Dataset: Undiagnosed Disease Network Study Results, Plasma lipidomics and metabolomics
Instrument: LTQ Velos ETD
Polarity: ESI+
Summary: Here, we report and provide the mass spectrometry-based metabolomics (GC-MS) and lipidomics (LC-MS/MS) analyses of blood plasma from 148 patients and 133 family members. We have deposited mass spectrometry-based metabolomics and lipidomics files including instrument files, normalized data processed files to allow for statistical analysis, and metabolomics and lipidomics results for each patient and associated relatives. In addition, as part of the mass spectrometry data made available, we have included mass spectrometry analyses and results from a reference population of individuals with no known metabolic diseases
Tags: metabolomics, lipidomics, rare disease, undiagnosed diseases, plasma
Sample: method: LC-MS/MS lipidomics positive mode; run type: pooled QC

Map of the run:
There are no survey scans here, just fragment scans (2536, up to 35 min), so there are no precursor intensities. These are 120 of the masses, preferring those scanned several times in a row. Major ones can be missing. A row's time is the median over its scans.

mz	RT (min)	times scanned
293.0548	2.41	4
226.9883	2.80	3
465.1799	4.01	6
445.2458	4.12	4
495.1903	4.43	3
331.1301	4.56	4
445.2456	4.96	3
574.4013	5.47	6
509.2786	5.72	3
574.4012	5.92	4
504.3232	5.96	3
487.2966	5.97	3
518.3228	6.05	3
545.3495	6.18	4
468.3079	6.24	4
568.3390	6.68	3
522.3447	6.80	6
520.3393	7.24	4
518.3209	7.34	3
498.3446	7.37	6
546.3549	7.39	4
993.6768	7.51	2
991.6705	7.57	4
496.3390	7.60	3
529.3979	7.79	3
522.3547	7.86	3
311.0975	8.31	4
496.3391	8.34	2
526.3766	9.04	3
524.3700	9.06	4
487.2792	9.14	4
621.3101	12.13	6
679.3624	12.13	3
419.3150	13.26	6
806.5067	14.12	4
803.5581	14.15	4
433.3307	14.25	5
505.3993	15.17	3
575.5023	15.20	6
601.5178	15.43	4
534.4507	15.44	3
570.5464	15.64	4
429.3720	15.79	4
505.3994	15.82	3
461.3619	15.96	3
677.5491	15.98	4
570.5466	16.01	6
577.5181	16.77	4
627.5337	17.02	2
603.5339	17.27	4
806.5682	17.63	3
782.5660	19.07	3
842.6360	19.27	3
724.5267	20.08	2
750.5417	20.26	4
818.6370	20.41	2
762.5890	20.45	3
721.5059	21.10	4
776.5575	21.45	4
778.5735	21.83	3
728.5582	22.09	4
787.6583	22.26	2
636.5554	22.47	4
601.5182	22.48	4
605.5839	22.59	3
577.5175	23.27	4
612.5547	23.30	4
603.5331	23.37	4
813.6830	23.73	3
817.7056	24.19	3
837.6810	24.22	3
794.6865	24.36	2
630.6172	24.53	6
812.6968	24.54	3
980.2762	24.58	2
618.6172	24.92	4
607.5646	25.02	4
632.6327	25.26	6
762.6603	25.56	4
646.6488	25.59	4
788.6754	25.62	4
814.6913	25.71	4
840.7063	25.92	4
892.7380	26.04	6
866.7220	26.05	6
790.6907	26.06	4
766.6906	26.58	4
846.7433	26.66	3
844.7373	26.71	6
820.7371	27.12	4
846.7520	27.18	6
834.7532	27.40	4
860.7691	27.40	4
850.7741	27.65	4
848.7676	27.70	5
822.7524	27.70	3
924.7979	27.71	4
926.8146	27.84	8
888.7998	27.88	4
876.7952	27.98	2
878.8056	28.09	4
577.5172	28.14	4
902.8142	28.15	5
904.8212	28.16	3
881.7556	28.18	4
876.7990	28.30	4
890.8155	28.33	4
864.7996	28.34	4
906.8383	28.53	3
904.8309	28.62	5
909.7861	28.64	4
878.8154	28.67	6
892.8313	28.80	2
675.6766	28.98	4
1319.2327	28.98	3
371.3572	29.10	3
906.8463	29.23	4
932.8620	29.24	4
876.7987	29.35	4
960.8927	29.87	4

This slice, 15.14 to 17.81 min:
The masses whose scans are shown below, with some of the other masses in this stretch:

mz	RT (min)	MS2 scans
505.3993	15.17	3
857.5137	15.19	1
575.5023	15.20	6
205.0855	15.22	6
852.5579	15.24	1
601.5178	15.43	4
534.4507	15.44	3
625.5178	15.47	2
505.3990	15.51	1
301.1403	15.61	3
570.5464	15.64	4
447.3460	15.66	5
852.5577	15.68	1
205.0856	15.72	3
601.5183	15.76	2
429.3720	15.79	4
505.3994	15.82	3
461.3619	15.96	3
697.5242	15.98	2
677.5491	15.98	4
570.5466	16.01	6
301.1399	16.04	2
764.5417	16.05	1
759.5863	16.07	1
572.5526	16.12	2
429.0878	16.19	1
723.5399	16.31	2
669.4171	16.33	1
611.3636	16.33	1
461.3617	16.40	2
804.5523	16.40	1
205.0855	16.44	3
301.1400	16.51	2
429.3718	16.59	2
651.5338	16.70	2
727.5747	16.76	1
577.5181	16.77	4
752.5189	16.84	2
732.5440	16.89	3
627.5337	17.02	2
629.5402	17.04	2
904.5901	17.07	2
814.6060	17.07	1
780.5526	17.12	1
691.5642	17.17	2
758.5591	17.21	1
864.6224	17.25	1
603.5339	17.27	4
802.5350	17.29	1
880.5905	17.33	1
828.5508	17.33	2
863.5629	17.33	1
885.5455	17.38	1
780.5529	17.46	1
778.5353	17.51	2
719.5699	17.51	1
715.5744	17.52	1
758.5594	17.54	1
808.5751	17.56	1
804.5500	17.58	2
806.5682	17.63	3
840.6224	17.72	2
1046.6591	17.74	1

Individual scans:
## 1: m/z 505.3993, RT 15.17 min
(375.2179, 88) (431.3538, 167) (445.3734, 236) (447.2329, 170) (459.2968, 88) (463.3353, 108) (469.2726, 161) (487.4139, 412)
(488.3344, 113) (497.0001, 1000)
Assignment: Ion formula probably C30H53N2O4+. This scan alone may not settle the call. Some main peaks are unassigned, so the spectrum may be mixed.

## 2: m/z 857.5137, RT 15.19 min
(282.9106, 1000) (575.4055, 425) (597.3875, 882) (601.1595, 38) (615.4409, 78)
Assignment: Likely formula C43H79O13P ([M+Na]+, ion C43H79NaO13P+). This scan alone may not settle the call. Estimated probability 0.75.
Peak assignments:
  597.3875: C31H59NaO7P+

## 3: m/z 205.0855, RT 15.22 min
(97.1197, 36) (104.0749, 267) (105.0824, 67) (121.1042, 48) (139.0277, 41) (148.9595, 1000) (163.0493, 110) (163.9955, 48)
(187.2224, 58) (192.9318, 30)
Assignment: Ion formula probably C12H13O3+. This scan alone may not settle the call. Some main peaks are unassigned, so the spectrum may be mixed.

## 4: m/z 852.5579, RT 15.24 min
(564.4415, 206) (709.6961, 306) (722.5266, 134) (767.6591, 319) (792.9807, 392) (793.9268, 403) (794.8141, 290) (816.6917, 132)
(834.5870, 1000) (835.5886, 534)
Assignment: Elutes with scan 2, and the two masses fit one molecule, C43H79O13P, as [M+Na]+ there and [M+NH4]+ here. That would make the ion C43H83NO13P+.

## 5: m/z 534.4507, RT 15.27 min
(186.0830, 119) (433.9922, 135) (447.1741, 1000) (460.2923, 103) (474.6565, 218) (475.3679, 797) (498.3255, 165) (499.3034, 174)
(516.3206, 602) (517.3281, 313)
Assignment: Ion formula probably C33H60NO4+. This scan alone may not settle the call. Some main peaks are unassigned, so the spectrum may be mixed.

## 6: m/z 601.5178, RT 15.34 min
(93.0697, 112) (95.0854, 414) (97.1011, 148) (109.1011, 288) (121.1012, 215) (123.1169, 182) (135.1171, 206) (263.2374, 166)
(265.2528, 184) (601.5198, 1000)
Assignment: Likely formula C39H70O5 ([M+H-H2O]+, ion C39H69O4+). Estimated probability 0.84.
Peak assignments:
  601.5198: C39H69O4+ precursor
  265.2528: C18H33O+
  263.2374: C18H31O+
  135.1171: C10H15+
  123.1169: C9H15+
  121.1012: C9H13+
  109.1011: C8H13+
  97.1011: C7H13+
  95.0854: C7H11+
  93.0697: C7H9+

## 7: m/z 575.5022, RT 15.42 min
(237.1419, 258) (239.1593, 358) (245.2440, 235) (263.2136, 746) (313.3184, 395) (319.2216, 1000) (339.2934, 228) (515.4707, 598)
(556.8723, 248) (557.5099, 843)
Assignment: Ion formula probably C37H67O4+. This scan alone may not settle the call. Some main peaks are unassigned, so the spectrum may be mixed.

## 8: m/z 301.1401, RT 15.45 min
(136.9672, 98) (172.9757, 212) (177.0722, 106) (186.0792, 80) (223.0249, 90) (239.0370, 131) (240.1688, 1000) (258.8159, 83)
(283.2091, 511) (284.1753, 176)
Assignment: Ion formula C16H22NaO4+; adduct and structure open. Another ion of the same compound would help confirm this. Some main peaks are unassigned, so the spectrum may be mixed.

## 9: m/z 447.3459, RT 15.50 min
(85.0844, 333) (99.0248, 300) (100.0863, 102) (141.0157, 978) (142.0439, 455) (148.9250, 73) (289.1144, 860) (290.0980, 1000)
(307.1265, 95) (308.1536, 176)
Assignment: Ion formula probably C28H47O4+. This scan alone may not settle the call. Some main peaks are unassigned, so the spectrum may be mixed.

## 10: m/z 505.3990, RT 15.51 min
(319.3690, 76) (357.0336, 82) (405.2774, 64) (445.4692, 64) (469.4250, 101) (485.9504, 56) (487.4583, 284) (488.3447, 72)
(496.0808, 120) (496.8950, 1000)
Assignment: Ion formula probably C30H53N2O4+. This scan alone may not settle the call. Some main peaks are unassigned, so the spectrum may be mixed.

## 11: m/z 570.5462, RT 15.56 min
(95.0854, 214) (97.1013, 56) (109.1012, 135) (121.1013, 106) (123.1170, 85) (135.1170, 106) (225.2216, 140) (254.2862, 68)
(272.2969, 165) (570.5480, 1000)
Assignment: Small ions: 135.1170 C10H15+, 123.1170 C9H15+, 121.1013 C9H13+, 109.1012 C8H13+, 97.1013 C7H13+, 95.0854 C7H11+. No formula scored well. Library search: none.

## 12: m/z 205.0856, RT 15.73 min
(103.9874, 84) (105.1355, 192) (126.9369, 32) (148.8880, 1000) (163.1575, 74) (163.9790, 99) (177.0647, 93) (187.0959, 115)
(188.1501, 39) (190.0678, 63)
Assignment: Ion formula probably C12H13O3+. This scan alone may not settle the call. Some main peaks are unassigned, so the spectrum may be mixed.

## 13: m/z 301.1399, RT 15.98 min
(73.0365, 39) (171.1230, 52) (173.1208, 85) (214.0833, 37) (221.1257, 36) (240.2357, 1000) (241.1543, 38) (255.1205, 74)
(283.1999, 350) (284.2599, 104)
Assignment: Ion formula C16H22NaO4+; adduct and structure open. Another ion of the same compound would help confirm this. Some main peaks are unassigned, so the spectrum may be mixed.

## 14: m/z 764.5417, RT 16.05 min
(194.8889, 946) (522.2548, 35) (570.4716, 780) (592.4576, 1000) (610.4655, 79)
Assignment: Ion formula probably C40H79NO10P+. This scan alone may not settle the call.

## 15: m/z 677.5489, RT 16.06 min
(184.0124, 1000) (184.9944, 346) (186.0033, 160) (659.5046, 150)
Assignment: Ion formula probably C37H76N2O6P+. The selected precursor is its M+2 isotope peak. Estimated probability 0.60.

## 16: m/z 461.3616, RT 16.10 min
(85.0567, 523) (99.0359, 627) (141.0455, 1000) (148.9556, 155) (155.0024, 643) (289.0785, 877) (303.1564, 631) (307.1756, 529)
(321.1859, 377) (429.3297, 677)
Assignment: Ion formula probably C29H49O4+. This scan alone may not settle the call. Some main peaks are unassigned, so the spectrum may be mixed.

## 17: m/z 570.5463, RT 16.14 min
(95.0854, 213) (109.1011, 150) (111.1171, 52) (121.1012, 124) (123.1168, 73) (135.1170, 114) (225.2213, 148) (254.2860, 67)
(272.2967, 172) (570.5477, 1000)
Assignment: Small ions: 135.1170 C10H15+, 123.1168 C9H15+, 121.1012 C9H13+, 111.1171 C8H15+, 109.1011 C8H13+, 95.0854 C7H11+. No formula scored well. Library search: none.

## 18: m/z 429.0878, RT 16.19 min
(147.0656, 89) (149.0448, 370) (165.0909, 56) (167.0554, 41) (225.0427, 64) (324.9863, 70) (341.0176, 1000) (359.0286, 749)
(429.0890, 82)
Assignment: Likely siloxane background ion. Estimated probability 0.95.

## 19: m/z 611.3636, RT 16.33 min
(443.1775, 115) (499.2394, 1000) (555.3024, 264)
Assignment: Ion formula probably C40H52O3P+. Estimated probability 0.66.
Peak assignments:
  555.3024: C36H44O3P+ (loss of C4H8)
  499.2394: C32H36O3P+ (loss of C8H16)
  443.1775: C28H28O3P+ (loss of C12H24)
Chance of each structure for C40H51O3P [M+H]+:
  CC(C)(C)c1ccc(OP(Oc2ccc(-c3ccccc3)cc2)Oc2ccc(C(C)(C)C)cc2C(C)(C)C)c(C(C)(C)C)c1 (in silico) 10%
  not listed 90%

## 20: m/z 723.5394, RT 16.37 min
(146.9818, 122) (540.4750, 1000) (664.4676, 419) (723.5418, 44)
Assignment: A weak lead: SM 34:2;O2, C39H77N2O6P, [M+Na]+. Estimated probability 0.55.
Peak assignments:
  723.5418: C39H77N2NaO6P+ precursor
  664.4676: C36H68NNaO6P+ (loss of C3H9N)
  540.4750: C34H63NNaO2+ (loss of C5H14NO4P)
  146.9818: C2H5NaO4P+

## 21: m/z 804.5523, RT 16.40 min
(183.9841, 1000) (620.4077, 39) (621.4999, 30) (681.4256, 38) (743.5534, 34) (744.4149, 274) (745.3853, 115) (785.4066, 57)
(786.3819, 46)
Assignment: Ion formula probably C46H79NO8P+. This scan alone may not settle the call. Some main peaks are unassigned, so the spectrum may be mixed.

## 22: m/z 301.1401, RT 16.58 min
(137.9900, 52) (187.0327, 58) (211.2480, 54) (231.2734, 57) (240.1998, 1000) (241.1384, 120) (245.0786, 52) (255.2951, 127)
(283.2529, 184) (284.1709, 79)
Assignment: Ion formula probably C16H22NaO4+. This scan alone may not settle the call. Some main peaks are unassigned, so the spectrum may be mixed.

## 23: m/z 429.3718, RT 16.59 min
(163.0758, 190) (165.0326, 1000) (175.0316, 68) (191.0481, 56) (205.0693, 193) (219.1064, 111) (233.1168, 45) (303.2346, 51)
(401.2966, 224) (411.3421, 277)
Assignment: Ion formula C29H49O2+; adduct and structure open. This scan alone may not settle the call.

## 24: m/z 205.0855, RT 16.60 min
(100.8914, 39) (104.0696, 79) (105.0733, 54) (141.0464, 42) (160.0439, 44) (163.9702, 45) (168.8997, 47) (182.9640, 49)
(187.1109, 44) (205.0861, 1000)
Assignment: Ion formula probably C12H13O3+. This scan alone may not settle the call.

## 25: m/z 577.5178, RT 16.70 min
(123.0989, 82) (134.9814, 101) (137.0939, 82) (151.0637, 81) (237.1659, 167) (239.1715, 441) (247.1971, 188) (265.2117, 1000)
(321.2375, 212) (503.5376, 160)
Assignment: Ion formula C37H69O4+; adduct and structure open. This scan alone may not settle the call. Some main peaks are unassigned, so the spectrum may be mixed.

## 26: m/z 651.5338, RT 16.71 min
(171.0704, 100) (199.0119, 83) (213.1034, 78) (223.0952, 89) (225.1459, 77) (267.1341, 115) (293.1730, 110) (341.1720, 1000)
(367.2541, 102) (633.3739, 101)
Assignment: Ion formula C43H71O4+; adduct and structure open. This scan alone may not settle the call.

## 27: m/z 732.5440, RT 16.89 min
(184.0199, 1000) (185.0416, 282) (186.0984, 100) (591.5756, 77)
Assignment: Ion formula probably C40H77NO8P+. The selected precursor is its M+2 isotope peak.

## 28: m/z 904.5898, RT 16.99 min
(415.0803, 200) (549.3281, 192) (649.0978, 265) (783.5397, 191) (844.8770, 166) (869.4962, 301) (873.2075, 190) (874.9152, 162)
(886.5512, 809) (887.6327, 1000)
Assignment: Ion formula probably C47H87NO13P+. Some main peaks are unassigned, so the spectrum may be mixed.

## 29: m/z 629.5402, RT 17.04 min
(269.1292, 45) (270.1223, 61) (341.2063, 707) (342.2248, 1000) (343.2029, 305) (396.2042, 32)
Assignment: Ion formula probably C41H71O4+. The selected precursor is its M+2 isotope peak.

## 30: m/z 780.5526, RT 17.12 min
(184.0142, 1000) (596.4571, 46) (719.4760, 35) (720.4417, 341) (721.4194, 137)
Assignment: Ion formula probably C44H79NO8P+.

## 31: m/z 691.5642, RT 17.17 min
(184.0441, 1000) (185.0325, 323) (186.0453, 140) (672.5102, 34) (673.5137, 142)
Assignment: Likely inorganic or metal-containing ion. This scan alone may not settle the call. Estimated probability 0.77.

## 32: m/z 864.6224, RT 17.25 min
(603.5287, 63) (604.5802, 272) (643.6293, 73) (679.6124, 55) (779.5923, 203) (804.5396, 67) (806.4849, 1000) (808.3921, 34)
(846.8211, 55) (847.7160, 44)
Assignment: Ion formula probably C46H90NO11S+. This scan alone may not settle the call. Some main peaks are unassigned, so the spectrum may be mixed.

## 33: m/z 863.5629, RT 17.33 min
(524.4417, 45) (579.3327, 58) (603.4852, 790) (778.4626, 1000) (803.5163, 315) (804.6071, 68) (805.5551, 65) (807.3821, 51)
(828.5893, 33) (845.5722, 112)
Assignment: Likely formula C45H83O13P ([M+H]+, ion C45H84O13P+). This scan alone may not settle the call. Estimated probability 0.71.
Peak assignments:
  778.4626: C39H71O13P+•
  603.4852: C34H67O8+

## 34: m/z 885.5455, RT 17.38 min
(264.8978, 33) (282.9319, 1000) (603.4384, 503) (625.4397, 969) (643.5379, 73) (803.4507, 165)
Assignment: Elutes with scan 33, and the two masses fit one molecule, C45H83O13P, as [M+H]+ there and [M+Na]+ here. The ion is then C45H83NaO13P+.

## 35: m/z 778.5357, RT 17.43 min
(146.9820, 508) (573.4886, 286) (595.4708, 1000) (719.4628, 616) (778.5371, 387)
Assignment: Ion formula probably C42H78NNaO8P+. Estimated probability 0.51. Class: Glycerophospholipids.
Peak assignments:
  778.5371: C42H78NNaO8P+ precursor
  719.4628: C39H69NaO8P+ (loss of C3H9N)
  573.4886: C37H65O4+
  146.9820: C2H5NaO4P+

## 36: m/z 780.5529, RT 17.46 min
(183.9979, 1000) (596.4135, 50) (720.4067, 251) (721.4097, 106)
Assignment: Ion formula probably C44H79NO8P+. Some main peaks are unassigned, so the spectrum may be mixed.

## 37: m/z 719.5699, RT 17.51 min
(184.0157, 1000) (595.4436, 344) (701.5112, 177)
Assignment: Likely formula C39H79N2O7P ([M+H]+, ion C39H80N2O7P+). This scan alone may not settle the call. Estimated probability 0.71.
Peak assignments:
  595.4436: C30H64N2O7P+ (loss of C9H16)
  184.0157: C7H7NO3P+

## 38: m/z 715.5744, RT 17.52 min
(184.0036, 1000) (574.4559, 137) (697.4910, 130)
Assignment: Ion formula probably C40H80N2O6P+. This scan alone may not settle the call.

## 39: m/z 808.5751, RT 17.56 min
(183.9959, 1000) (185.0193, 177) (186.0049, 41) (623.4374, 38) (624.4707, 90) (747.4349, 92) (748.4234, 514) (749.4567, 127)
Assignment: Ion formula C46H81NO8P+; adduct and structure open. The selected precursor is its M+2 isotope peak.

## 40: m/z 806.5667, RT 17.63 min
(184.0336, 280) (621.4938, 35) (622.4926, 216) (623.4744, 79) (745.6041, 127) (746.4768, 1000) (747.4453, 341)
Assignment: Ion formula probably C46H81NO8P+. This scan alone may not settle the call. Some main peaks are unassigned, so the spectrum may be mixed.

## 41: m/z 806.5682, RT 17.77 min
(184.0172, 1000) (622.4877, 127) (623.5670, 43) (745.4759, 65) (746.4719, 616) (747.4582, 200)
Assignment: Ion formula probably C46H81NO8P+.

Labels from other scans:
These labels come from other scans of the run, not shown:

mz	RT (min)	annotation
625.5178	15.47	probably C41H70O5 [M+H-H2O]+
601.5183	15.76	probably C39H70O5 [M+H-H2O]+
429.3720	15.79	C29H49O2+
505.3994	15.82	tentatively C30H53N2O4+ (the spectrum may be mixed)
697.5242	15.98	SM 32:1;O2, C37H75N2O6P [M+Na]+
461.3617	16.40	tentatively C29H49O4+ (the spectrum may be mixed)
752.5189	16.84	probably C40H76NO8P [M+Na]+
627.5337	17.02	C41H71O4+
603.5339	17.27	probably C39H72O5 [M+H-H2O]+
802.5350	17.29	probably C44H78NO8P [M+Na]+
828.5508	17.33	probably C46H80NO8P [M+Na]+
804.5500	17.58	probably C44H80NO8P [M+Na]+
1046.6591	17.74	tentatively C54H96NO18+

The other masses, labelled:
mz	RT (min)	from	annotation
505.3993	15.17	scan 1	tentatively C30H53N2O4+ (the spectrum may be mixed)
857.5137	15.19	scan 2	probably C43H79O13P [M+Na]+
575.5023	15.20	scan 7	tentatively C37H67O4+ (the spectrum may be mixed)
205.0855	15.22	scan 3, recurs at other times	tentatively C12H13O3+ (the spectrum may be mixed) (perhaps background, or a peak's tail)
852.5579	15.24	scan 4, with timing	probably [M+NH4]+ of the molecule that gives 857.5137 (C43H79O13P)
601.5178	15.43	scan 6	probably C39H70O5 [M+H-H2O]+
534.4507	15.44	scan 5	tentatively C33H60NO4+ (the spectrum may be mixed)
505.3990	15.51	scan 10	tentatively C30H53N2O4+ (the spectrum may be mixed)
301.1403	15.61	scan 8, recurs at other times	probably C16H22NaO4+ (the spectrum may be mixed) (perhaps background, or a peak's tail)
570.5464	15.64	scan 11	unlabelled
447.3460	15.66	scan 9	tentatively C28H47O4+ (the spectrum may be mixed)
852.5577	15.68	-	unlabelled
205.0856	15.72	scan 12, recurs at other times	tentatively C12H13O3+ (the spectrum may be mixed) (perhaps background, or a peak's tail)
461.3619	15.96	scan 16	tentatively C29H49O4+ (the spectrum may be mixed)
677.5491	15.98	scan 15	perhaps an isotope peak of C37H76N2O6P+
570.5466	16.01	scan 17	unlabelled
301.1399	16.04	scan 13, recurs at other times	probably C16H22NaO4+ (the spectrum may be mixed) (perhaps background, or a peak's tail)
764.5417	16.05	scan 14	tentatively C40H79NO10P+
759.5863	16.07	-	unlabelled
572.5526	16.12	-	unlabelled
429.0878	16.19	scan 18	probably a siloxane background ion
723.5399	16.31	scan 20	tentatively SM 34:2;O2, C39H77N2O6P [M+Na]+
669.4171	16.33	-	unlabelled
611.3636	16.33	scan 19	tentatively C40H52O3P+
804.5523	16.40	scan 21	tentatively C46H79NO8P+ (the spectrum may be mixed)
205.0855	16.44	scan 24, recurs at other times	tentatively C12H13O3+ (perhaps background, or a peak's tail)
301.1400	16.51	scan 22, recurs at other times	tentatively C16H22NaO4+ (the spectrum may be mixed) (perhaps background, or a peak's tail)
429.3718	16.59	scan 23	probably C29H49O2+
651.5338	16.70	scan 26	probably C43H71O4+
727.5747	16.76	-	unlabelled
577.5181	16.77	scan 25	probably C37H69O4+ (the spectrum may be mixed)
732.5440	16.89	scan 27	perhaps an isotope peak of C40H77NO8P+
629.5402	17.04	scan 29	perhaps an isotope peak of C41H71O4+
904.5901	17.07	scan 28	tentatively C47H87NO13P+ (the spectrum may be mixed)
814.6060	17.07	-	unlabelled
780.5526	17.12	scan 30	tentatively C44H79NO8P+
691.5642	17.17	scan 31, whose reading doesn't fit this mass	unlabelled
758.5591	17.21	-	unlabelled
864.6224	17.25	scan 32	tentatively C46H90NO11S+ (the spectrum may be mixed)
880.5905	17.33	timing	probably [M+NH4]+ of the molecule that gives 863.5629 (C45H83O13P)
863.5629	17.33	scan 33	probably C45H83O13P [M+H]+
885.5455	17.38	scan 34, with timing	probably [M+Na]+ of the molecule that gives 863.5629 (C45H83O13P)
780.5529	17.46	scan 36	tentatively C44H79NO8P+ (the spectrum may be mixed)
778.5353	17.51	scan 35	tentatively C42H78NNaO8P+
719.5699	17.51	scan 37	probably C39H79N2O7P [M+H]+
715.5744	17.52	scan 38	tentatively C40H80N2O6P+
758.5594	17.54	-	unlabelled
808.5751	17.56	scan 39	perhaps an isotope peak of C46H81NO8P+
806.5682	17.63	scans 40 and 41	tentatively C46H81NO8P+ (the spectrum may be mixed)
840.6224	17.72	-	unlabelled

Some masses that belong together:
- At 15.19 min, 2 masses probably come from one molecule, C43H79O13P: 857.5137 [M+Na]+ and 852.5579 [M+NH4]+.
- At 17.33 min, 3 masses probably come from one molecule, C45H83O13P: 863.5629 [M+H]+, 885.5455 [M+Na]+ and 880.5905 [M+NH4]+.